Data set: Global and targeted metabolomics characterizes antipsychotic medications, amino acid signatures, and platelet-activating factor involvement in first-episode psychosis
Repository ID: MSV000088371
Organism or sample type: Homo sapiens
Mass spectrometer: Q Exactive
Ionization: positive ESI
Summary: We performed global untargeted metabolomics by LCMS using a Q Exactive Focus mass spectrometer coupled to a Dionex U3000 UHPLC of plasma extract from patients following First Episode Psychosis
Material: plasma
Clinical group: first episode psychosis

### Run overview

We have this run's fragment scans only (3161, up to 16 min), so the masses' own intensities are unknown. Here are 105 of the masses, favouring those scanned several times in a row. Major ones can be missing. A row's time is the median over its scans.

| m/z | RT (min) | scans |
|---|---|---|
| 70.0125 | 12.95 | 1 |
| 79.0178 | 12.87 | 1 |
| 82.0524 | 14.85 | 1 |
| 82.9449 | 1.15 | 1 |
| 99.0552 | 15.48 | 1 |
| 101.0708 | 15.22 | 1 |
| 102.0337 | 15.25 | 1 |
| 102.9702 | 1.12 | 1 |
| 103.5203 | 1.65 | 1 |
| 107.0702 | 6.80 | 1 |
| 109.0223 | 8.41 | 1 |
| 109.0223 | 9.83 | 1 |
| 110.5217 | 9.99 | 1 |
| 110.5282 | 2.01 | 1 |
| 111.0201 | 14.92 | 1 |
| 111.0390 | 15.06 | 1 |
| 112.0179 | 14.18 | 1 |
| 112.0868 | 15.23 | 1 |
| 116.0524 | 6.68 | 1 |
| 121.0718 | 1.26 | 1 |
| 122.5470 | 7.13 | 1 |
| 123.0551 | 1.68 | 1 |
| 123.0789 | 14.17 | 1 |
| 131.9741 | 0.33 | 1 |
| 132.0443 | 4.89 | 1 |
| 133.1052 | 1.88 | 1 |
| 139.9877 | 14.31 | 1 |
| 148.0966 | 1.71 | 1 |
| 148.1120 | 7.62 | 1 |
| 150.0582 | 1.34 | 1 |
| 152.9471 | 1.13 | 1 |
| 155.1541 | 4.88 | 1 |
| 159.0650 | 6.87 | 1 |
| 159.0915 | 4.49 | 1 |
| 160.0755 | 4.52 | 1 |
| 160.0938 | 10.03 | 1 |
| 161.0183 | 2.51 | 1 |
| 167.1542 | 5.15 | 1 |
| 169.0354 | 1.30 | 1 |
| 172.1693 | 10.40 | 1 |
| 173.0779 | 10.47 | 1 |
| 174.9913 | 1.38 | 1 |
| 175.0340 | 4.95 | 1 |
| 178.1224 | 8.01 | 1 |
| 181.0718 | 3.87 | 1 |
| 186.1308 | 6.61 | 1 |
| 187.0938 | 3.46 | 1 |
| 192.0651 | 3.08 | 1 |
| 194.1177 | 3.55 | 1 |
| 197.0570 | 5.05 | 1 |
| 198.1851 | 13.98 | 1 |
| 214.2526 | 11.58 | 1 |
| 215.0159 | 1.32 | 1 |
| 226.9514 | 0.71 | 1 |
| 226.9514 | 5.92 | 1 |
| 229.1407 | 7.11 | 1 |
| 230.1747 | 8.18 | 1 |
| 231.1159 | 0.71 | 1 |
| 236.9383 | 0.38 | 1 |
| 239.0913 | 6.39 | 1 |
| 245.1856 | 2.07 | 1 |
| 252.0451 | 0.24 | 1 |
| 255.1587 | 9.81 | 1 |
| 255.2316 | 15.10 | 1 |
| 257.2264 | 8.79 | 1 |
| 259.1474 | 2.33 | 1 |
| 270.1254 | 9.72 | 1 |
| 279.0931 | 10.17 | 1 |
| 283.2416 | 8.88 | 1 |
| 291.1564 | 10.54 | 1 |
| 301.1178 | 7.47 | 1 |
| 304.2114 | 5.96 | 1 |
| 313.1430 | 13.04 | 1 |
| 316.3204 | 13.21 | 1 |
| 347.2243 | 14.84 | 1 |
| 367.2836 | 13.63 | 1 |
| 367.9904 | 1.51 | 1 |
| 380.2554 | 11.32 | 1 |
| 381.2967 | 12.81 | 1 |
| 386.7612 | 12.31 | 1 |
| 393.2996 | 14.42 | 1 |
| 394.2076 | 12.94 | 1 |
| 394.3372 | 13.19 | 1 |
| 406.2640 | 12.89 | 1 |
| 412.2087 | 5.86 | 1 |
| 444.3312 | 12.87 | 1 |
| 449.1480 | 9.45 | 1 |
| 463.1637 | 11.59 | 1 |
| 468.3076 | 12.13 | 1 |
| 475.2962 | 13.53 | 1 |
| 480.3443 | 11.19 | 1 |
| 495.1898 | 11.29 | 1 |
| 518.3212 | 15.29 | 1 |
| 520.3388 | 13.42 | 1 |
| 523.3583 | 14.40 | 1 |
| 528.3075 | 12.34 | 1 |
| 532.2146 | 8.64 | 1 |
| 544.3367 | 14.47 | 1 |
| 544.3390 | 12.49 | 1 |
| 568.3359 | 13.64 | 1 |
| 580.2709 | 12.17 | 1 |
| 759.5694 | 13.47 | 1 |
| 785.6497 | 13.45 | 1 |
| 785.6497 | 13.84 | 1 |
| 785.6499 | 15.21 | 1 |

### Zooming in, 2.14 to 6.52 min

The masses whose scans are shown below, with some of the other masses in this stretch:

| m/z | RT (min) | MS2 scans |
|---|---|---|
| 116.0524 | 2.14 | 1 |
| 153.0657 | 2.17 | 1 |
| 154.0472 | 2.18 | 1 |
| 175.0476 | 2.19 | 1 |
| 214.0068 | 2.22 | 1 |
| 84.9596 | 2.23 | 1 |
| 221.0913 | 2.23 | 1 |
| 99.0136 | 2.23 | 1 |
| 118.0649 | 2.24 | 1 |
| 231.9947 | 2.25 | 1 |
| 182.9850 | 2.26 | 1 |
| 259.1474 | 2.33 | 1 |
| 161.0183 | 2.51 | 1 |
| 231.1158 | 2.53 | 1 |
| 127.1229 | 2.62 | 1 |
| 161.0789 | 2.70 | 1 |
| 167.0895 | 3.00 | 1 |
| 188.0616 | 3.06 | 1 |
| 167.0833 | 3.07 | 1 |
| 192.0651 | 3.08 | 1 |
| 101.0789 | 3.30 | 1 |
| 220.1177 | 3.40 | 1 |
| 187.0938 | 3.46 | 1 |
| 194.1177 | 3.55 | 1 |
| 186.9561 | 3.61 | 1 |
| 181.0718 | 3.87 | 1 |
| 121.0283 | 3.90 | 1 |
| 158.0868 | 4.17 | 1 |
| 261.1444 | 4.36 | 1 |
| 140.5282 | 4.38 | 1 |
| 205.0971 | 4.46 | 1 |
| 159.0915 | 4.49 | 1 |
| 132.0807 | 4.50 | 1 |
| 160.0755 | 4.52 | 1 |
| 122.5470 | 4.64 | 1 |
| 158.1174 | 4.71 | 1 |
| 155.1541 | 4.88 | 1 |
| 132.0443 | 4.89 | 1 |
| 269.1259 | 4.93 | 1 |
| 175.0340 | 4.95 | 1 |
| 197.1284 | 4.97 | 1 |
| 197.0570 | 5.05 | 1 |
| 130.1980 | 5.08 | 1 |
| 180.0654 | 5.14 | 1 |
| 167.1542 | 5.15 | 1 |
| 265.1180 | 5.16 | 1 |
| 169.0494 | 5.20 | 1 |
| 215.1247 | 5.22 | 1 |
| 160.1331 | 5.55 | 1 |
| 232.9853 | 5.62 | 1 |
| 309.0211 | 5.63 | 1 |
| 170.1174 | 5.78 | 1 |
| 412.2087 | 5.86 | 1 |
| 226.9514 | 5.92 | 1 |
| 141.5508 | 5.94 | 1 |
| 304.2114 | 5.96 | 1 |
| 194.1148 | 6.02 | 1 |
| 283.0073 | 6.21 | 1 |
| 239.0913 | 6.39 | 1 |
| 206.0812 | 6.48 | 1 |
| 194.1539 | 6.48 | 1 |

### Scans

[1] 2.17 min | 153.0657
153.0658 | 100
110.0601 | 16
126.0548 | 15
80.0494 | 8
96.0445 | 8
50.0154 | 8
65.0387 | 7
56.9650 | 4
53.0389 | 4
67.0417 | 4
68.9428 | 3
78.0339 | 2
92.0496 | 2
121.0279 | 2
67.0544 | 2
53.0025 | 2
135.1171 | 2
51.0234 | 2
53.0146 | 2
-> N1-Methyl-2-pyridone-5-carboxamide, Cn1cc(C(N)=O)ccc1=O; C7H8N2O2, [M+H]+. No standard was run. (p = 0.90). Likely class: Pyridines and derivatives.
Chance of each structure for C7H8N2O2 [M+H]+: 90% N1-Methyl-2-pyridone-5-carboxamide, Cn1cc(C(N)=O)ccc1=O | 10% none of these

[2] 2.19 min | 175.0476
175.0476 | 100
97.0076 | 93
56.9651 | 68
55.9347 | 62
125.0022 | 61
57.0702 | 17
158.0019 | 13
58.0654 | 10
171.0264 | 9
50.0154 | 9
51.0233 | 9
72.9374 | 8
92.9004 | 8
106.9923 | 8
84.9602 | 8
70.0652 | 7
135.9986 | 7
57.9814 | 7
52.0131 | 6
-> Comes out with scan 1, and the two masses fit one molecule, C7H8N2O2, as [M+H]+ there and [M+Na]+ here. The ion is then C7H8N2NaO2+.

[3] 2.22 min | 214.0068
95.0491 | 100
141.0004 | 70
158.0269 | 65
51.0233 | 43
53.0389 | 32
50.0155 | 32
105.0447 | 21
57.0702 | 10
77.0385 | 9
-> No confident formula. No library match.

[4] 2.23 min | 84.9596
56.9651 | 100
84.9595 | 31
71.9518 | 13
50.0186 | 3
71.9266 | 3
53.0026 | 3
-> Likely inorganic or metal-containing ion. (p = 0.80)

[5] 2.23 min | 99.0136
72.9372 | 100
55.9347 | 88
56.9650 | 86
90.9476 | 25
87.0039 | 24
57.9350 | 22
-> Likely inorganic or metal-containing ion. (p = 0.80)

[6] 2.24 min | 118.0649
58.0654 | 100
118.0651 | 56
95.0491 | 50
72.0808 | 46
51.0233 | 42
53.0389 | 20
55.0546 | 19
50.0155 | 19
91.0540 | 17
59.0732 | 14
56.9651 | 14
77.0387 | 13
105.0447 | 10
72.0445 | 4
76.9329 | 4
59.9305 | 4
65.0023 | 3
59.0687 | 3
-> Precursor loses HCN to 91.0540. Ion formula C8H8N+; adduct and structure open.

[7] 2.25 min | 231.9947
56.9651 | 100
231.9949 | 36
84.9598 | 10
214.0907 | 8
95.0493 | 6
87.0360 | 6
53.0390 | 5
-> Probably not a sample metabolite as such: calcium adduct ion, CaC12H4N2O+. (p = 0.68)

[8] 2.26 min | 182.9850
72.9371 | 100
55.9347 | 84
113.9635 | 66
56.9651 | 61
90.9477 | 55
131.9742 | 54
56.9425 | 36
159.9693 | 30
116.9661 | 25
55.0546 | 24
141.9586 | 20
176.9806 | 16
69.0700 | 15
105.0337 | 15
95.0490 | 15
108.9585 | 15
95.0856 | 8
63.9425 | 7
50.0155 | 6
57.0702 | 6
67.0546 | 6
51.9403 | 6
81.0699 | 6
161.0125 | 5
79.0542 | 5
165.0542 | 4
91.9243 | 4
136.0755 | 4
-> Likely inorganic or metal-containing ion. (p = 0.80)

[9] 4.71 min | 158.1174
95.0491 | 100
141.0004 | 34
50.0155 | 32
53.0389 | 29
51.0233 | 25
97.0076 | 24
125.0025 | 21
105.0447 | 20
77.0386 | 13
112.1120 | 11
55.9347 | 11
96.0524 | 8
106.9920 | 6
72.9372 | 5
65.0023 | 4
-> Ion formula C8H16NO2+; adduct and structure open. (p = 0.99)

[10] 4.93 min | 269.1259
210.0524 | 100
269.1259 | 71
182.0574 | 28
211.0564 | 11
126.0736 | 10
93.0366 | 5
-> Ion formula C14H18N2NaO2+; adduct and structure open. This ion alone may not settle the call. (p = 0.98)

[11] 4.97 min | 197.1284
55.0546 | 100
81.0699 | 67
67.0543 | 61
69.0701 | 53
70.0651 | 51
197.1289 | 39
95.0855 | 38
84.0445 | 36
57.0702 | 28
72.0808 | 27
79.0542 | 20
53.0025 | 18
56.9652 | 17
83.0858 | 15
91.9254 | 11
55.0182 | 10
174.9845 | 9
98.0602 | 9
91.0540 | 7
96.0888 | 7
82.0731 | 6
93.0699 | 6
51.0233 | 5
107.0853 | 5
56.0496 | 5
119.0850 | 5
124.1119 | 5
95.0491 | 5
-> Ion formula C10H17N2O2+; adduct and structure open. (p = 0.93)

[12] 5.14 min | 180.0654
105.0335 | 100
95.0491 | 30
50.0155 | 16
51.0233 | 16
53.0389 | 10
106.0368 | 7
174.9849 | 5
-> Ion formula C9H10NO3+; adduct and structure open. (p = 1.00) Likely class: Benzene and substituted derivatives.

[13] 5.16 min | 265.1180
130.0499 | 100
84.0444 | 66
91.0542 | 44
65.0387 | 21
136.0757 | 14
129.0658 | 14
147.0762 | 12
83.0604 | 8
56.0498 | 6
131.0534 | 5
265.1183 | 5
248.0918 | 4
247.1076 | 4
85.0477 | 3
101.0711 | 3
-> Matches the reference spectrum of Phenylacetylglutamine. Formula C13H16N2O4, ion [M+H]+, structure N=C(O)CCC(N=C(O)Cc1ccccc1)C(=O)O. Compound class: Organic acids and derivatives / Carboxylic acids and derivatives.

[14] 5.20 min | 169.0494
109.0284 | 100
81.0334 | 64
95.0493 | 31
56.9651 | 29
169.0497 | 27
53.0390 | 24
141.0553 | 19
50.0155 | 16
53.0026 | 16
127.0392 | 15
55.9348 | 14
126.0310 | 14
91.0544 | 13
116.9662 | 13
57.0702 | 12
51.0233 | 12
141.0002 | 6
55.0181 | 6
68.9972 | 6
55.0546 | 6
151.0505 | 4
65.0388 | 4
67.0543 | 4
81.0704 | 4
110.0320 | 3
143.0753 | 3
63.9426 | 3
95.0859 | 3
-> Ion formula C8H9O4+; adduct and structure open. (p = 1.00) Likely class: Phenols.

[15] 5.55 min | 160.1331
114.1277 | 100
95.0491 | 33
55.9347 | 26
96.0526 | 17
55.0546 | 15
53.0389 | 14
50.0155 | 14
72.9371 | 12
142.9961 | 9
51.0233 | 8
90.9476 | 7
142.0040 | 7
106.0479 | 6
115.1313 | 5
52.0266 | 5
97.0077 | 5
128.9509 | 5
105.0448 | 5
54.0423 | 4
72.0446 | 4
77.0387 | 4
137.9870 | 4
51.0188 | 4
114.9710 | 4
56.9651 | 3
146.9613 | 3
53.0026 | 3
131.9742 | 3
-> Ion formula C8H18NO2+; adduct and structure open. (p = 1.00) Likely class: Carboxylic acids and derivatives.

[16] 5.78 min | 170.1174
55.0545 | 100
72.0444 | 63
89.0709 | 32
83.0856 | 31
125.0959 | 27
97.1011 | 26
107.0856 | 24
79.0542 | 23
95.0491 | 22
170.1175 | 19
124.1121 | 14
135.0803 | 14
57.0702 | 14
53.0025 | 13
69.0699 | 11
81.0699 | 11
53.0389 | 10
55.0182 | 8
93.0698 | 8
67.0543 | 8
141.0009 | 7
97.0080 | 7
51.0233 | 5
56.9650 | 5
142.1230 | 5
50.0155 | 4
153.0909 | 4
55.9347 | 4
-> Ion formula C9H16NO2+; adduct and structure open. (p = 1.00)

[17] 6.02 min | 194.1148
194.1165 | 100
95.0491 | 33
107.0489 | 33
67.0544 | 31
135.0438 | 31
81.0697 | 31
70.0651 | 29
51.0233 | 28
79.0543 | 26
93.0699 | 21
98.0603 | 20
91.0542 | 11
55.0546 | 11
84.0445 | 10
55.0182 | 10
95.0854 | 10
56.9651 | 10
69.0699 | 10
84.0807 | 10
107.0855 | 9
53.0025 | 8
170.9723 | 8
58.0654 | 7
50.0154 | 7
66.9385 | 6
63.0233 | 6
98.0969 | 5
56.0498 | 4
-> Ion formula C9H17NNaO2+; adduct and structure open. This ion alone may not settle the call. (p = 0.93)

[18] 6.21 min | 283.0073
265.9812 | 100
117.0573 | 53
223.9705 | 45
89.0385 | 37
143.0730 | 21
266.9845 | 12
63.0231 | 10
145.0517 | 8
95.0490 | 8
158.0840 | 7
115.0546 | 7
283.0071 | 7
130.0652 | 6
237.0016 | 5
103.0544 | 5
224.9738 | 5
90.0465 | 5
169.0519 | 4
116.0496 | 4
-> Likely formula C11H11BrN2O2 ([M+H]+, ion C11H12BrN2O2+). (p = 0.99). Likely class: Indoles and derivatives.
Chance of each structure for C11H11BrN2O2 [M+H]+: 33% 2-amino-3-(6-bromo-1H-indol-3-yl)propanoic acid, NC(Cc1c[nH]c2cc(Br)ccc12)C(=O)O | 22% 5-Bromo-tryptophan, NC(Cc1c[nH]c2ccc(Br)cc12)C(=O)O | 45% none of these

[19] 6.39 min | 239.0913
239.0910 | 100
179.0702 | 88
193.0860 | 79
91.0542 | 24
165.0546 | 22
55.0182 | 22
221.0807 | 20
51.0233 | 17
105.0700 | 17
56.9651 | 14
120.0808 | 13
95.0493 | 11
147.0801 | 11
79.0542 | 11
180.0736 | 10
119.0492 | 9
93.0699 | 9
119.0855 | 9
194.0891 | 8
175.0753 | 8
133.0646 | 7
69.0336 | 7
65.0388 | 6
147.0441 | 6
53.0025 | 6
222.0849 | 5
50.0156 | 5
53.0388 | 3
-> Formula C12H14O5 ([M+H]+), rings plus double bonds: 6. No structure assigned.

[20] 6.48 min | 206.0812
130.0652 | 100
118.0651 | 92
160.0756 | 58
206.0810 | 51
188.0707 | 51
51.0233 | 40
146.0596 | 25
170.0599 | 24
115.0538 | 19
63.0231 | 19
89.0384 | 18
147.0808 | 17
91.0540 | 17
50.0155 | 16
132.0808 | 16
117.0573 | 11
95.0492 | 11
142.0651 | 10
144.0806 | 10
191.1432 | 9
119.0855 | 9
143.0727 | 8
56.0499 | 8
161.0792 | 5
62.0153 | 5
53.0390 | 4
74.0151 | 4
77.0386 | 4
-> Level 3: C11H11NO3 | [M+H]+ | Indolelactic acid or isomer | O=C(O)C(O)Cc1c[nH]c2ccccc12

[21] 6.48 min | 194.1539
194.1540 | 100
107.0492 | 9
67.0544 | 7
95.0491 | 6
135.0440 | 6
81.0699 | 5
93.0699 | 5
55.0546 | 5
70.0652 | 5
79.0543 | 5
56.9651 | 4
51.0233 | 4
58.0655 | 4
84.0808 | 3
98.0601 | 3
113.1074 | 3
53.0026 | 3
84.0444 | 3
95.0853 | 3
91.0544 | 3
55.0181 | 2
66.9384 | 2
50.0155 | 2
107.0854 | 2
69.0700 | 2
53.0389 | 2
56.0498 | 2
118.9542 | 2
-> Likely formula C12H19NO ([M+H]+, ion C12H20NO+). (p = 0.72).
Chance of each structure for C12H19NO [M+H]+: 16% 1-azatricyclo[7.3.1.05,13]tridecan-2-one, O=C1CCC2CCCC3CCCN1C32 | 84% none of these

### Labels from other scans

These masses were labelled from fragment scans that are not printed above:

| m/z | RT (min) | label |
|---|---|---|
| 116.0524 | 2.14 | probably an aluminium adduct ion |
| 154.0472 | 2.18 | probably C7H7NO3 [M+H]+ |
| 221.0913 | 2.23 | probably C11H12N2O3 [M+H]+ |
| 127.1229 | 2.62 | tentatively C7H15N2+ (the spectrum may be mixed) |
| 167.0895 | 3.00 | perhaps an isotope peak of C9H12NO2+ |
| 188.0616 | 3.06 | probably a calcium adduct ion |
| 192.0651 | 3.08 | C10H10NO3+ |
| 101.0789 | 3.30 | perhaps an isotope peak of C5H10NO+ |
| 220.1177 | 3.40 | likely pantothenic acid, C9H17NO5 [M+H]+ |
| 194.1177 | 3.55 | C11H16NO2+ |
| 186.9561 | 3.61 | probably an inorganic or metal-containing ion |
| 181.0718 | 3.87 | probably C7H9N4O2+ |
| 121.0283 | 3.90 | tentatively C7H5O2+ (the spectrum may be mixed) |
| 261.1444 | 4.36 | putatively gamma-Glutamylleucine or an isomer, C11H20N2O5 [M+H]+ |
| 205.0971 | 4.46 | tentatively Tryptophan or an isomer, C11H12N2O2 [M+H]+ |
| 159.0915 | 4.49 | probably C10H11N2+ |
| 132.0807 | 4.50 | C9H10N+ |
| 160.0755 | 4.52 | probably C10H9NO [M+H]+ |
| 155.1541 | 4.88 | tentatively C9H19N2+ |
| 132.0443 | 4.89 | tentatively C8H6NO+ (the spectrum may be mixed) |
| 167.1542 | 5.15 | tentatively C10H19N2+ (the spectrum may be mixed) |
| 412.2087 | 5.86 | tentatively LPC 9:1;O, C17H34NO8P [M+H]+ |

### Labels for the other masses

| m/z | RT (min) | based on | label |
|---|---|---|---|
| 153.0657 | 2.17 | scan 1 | N1-Methyl-2-pyridone-5-carboxamide, C7H8N2O2 [M+H]+ |
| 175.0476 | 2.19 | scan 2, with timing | probably [M+Na]+ of the molecule that gives 153.0657 (N1-Methyl-2-pyridone-5-carboxamide) |
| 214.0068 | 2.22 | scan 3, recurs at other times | unlabelled (perhaps background, or a peak's tail) |
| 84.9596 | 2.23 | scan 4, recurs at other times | probably an inorganic or metal-containing ion (perhaps background, or a peak's tail) |
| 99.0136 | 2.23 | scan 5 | probably an inorganic or metal-containing ion |
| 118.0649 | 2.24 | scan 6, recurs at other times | probably C8H8N+ (perhaps background, or a peak's tail) |
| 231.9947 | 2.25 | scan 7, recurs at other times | probably a calcium adduct ion (perhaps background, or a peak's tail) |
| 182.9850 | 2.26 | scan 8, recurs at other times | probably an inorganic or metal-containing ion (perhaps background, or a peak's tail) |
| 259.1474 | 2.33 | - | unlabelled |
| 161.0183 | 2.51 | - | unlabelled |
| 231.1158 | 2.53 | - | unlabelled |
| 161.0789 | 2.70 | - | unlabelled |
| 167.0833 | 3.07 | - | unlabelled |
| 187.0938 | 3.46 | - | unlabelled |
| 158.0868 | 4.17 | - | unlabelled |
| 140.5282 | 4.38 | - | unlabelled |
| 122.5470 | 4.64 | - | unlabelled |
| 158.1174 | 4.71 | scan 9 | C8H16NO2+ |
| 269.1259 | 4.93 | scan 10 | probably C14H18N2NaO2+ |
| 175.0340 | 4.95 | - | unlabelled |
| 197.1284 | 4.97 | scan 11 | C10H17N2O2+ |
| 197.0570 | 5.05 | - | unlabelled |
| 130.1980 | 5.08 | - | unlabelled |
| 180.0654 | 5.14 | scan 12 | C9H10NO3+ |
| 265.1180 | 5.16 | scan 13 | putatively Phenylacetylglutamine, C13H16N2O4 [M+H]+ |
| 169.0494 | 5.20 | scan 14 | C8H9O4+ |
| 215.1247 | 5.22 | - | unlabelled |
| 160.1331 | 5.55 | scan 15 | C8H18NO2+ |
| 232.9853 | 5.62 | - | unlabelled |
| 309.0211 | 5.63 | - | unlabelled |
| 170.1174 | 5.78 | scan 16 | C9H16NO2+ |
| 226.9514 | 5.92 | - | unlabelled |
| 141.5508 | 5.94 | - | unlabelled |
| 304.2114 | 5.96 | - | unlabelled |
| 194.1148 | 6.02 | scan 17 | probably C9H17NNaO2+ |
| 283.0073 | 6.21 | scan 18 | probably C11H11BrN2O2 [M+H]+ |
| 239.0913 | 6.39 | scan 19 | probably C12H14O5 [M+H]+ |
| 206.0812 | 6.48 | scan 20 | tentatively Indolelactic acid or an isomer, C11H11NO3 [M+H]+ |
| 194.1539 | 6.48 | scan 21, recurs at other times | probably C12H19NO [M+H]+ (perhaps background, or a peak's tail) |

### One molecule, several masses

- At 2.17 min, 2 masses probably come from one molecule, N1-Methyl-2-pyridone-5-carboxamide (C7H8N2O2): 153.0657 [M+H]+ and 175.0476 [M+Na]+.